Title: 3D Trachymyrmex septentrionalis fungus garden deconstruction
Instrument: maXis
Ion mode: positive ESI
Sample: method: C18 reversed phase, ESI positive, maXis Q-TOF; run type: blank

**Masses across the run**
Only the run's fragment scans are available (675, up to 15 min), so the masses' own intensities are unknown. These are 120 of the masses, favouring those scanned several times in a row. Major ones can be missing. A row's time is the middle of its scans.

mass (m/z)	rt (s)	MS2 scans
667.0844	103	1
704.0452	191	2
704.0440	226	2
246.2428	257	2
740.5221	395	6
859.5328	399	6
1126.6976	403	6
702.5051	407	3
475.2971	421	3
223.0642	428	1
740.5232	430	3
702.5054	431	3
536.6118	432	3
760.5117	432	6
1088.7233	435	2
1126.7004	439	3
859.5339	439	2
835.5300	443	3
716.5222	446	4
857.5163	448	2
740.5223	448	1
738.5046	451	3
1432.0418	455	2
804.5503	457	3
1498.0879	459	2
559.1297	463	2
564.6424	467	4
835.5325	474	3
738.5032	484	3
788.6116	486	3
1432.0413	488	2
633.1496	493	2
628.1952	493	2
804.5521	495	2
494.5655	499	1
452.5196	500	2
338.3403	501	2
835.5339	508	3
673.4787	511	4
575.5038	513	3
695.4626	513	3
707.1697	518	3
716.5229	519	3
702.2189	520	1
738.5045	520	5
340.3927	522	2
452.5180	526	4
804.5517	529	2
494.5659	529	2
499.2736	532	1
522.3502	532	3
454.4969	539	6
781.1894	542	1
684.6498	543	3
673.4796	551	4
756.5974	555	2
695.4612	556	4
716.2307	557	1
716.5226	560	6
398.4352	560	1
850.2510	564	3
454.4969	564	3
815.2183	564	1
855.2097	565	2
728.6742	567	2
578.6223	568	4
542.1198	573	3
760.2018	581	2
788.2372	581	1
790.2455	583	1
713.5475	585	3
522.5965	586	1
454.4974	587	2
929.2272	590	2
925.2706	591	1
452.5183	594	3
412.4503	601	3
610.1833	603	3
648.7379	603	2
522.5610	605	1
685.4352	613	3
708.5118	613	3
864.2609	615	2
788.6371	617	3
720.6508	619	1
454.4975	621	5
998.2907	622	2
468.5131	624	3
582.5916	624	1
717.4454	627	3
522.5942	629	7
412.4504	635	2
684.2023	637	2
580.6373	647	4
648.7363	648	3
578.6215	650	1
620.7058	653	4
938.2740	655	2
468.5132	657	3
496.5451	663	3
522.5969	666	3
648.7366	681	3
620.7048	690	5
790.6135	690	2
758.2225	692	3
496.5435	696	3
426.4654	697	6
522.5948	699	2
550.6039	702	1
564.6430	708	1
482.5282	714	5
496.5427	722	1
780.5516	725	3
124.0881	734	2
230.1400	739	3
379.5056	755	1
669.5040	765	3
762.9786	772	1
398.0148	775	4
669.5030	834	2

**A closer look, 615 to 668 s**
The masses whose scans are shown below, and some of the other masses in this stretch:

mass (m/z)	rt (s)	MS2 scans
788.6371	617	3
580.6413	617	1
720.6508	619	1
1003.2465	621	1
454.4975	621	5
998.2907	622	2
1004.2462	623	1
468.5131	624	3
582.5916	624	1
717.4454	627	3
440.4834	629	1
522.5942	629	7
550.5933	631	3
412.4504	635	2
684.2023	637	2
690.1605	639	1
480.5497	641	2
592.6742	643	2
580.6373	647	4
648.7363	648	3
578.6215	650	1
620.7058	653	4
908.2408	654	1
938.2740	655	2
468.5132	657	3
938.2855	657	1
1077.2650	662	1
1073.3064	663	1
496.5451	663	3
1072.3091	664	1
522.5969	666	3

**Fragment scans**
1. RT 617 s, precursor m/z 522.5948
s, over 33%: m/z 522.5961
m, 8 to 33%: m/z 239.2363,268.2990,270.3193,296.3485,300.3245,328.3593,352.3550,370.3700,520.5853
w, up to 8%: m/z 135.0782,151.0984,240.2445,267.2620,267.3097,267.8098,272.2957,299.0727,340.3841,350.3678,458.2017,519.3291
Best ion formula, uncertain: C36H76N+.

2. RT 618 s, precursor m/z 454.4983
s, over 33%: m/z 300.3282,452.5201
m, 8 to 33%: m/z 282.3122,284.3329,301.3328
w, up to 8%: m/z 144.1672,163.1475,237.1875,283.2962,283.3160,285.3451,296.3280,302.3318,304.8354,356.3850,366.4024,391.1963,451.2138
Best ion formula, uncertain: C30H64NO+. A better scan would help confirm this. Much of the strong signal is not assigned to this ion.

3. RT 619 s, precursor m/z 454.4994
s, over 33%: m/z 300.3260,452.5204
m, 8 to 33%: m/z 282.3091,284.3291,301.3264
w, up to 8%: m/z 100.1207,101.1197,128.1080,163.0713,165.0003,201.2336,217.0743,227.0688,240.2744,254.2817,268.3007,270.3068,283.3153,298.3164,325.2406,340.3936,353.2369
Best ion formula, uncertain: C30H64NO+. A better scan would help confirm this. Much of the strong signal is not assigned to this ion.

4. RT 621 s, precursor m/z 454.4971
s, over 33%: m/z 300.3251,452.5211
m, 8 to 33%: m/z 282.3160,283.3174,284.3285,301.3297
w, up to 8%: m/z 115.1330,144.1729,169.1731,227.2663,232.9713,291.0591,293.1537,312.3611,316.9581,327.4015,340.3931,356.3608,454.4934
Best ion formula, uncertain: C30H64NO+. A better scan would help confirm this.

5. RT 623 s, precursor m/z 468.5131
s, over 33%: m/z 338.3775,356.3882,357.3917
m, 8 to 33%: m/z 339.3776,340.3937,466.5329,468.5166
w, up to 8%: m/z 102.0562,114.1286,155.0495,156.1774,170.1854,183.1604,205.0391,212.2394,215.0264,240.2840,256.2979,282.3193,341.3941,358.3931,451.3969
Best ion formula, uncertain: C31H66NO+. (p = 0.52).
Annotated peaks:
- 468.5166: C31H66NO+ (precursor)
- 356.3882: C23H50NO+
- 340.3937: C23H50N+
- 338.3775: C23H48N+
- 212.2394: C14H30N+
- 114.1286: C7H16N+

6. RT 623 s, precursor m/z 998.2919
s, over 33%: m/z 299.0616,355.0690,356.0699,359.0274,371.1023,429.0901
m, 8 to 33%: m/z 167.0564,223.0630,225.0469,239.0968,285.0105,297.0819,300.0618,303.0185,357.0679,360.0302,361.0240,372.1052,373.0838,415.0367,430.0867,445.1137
Reads as siloxane background ion. (p = 0.95)

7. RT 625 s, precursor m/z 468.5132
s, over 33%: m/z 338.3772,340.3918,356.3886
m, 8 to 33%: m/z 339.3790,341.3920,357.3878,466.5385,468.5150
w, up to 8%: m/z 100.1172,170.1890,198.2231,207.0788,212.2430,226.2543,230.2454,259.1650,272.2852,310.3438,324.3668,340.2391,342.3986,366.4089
Best ion formula, uncertain: C31H66NO+. (p = 0.52).
Annotated peaks:
- 468.5150: C31H66NO+ (precursor)
- 356.3886: C23H50NO+
- 338.3772: C23H48N+
- 226.2543: C15H32N+

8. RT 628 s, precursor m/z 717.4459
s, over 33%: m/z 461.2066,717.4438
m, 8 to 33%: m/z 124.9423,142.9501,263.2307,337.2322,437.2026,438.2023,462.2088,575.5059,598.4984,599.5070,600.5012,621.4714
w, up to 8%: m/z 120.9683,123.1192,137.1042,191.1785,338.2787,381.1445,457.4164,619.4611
A weak lead: PA 36:5, C39H67O8P, [M+Na]+.

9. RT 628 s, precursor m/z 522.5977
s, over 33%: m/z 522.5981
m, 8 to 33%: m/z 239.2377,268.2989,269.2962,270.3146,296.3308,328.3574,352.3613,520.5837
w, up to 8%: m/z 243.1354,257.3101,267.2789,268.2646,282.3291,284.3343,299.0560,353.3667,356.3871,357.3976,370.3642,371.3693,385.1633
Best ion formula, uncertain: C36H76N+.

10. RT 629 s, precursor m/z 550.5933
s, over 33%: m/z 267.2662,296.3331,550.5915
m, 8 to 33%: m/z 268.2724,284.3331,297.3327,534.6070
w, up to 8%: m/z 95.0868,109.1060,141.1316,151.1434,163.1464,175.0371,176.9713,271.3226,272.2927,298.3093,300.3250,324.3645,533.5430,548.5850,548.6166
Best ion formula, uncertain: C37H76NO+. A better scan would help confirm this.

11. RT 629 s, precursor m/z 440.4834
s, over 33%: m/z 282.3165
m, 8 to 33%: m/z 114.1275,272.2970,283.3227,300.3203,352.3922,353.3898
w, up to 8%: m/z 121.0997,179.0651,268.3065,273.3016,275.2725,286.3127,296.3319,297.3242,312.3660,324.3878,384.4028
Best ion formula, uncertain: C29H62NO+. A better scan would help confirm this. (p = 0.82).
Annotated peaks:
- 296.3319: C20H42N+
- 286.3127: C18H40NO+
- 282.3165: C19H40N+
- 272.2970: C17H38NO+
- 114.1275: C7H16N+

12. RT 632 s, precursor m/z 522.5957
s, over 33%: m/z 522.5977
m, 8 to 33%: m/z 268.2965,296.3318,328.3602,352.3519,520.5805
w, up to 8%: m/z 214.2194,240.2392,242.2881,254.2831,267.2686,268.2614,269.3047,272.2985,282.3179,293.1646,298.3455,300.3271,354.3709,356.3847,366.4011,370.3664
Composition C36H76N+; not identified further.

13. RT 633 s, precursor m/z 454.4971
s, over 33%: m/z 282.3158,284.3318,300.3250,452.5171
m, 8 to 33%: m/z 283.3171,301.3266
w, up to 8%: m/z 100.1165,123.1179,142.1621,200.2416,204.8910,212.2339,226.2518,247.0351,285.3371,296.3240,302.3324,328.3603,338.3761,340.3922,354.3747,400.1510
Best ion formula, uncertain: C30H64NO+. A better scan would help confirm this.

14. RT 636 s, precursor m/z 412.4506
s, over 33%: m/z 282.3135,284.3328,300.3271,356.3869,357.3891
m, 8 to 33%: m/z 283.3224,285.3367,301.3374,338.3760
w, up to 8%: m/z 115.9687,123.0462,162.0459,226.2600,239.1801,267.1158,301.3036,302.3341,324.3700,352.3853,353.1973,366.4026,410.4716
Best ion formula, uncertain: C27H58NO+. A better scan would help confirm this.

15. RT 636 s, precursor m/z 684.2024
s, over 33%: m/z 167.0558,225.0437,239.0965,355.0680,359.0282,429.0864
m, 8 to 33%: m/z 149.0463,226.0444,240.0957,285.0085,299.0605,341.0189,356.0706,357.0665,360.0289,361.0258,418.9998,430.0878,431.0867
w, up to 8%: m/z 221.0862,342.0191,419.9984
Reads as siloxane background ion. (p = 0.95)

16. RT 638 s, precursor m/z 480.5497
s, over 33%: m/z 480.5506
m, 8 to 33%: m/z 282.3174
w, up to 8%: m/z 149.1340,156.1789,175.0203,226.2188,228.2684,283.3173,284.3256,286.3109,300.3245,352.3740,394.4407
Best ion formula, uncertain: C33H70N+.

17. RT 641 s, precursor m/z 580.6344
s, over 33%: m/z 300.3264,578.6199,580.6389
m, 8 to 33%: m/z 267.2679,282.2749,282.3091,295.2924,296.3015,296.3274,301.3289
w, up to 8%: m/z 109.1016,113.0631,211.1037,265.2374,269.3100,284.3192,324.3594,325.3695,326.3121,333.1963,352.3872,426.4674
Best ion formula, uncertain: C39H82NO+. A better scan would help confirm this.

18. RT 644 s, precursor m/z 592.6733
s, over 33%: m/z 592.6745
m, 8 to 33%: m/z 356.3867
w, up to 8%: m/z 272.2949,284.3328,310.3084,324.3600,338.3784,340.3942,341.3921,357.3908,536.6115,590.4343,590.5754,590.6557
Composition C41H86N+; not identified further. A better scan would help confirm this.

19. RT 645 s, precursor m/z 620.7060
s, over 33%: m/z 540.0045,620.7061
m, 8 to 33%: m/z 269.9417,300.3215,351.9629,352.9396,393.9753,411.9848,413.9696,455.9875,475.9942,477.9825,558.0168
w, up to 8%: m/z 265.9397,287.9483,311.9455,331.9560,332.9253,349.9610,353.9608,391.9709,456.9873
Reads as inorganic or metal-containing ion. (p = 0.80)

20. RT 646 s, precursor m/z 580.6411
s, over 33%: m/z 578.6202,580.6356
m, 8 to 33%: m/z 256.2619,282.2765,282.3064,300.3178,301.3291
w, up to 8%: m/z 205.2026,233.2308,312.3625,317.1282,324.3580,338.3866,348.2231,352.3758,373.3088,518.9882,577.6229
Best ion formula, uncertain: C39H82NO+. A better scan would help confirm this.

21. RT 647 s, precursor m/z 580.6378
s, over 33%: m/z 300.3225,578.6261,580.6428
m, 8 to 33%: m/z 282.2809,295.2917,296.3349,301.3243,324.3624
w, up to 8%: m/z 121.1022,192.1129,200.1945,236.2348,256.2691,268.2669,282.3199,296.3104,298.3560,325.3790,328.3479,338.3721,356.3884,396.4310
Best ion formula, uncertain: C39H82NO+.

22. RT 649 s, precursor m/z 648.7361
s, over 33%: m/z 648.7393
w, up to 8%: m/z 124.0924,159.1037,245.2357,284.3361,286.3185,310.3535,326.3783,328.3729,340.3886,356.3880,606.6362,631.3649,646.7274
Best ion formula, uncertain: C45H94N+.

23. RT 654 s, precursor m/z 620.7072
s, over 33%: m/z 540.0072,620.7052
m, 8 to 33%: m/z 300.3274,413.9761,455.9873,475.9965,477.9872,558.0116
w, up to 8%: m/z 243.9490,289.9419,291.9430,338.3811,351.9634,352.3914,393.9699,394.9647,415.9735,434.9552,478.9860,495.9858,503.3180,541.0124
Reads as inorganic or metal-containing ion. (p = 0.80)

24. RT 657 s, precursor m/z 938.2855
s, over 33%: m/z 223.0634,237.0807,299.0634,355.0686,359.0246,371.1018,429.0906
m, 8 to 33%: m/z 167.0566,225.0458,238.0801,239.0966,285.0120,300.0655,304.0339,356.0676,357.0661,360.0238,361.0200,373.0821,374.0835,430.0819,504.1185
Reads as siloxane background ion. (p = 0.95)

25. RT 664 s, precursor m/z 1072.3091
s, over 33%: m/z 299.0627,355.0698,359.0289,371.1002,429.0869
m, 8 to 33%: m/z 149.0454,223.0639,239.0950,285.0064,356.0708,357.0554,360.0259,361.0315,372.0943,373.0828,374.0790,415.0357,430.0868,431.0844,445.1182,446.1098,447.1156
Reads as siloxane background ion. (p = 0.95)

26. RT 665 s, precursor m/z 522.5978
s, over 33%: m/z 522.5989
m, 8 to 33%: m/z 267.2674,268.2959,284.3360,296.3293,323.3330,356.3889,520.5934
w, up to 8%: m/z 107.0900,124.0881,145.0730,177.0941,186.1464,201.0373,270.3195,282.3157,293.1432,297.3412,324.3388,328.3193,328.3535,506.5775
Best ion formula, uncertain: C36H76N+.

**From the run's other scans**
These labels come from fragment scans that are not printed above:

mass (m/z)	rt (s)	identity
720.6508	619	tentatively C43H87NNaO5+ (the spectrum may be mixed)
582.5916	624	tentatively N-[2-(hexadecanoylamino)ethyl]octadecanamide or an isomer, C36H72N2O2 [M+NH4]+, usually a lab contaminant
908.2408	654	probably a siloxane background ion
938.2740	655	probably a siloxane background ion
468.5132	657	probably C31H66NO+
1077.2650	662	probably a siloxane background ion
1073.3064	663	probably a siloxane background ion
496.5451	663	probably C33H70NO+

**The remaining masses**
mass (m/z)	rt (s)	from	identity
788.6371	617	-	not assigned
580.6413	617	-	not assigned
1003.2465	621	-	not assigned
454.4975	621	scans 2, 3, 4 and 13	tentatively C30H64NO+ (the spectrum may be mixed)
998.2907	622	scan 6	probably a siloxane background ion
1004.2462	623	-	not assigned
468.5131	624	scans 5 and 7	tentatively C31H66NO+
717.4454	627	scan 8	tentatively PA 36:5, C39H67O8P [M+Na]+
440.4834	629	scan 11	tentatively C29H62NO+
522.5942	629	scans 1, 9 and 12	tentatively C36H76N+
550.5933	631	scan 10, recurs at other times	tentatively C37H76NO+ (perhaps background, or a peak's tail)
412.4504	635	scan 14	tentatively C27H58NO+
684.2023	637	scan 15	probably a siloxane background ion
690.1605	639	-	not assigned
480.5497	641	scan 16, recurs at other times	tentatively C33H70N+ (perhaps background, or a peak's tail)
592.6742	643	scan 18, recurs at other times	probably C41H86N+ (perhaps background, or a peak's tail)
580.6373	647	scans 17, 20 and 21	tentatively C39H82NO+
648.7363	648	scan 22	tentatively C45H94N+
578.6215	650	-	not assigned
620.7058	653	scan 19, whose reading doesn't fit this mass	not assigned
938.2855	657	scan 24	probably a siloxane background ion
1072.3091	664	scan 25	probably a siloxane background ion
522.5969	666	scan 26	tentatively C36H76N+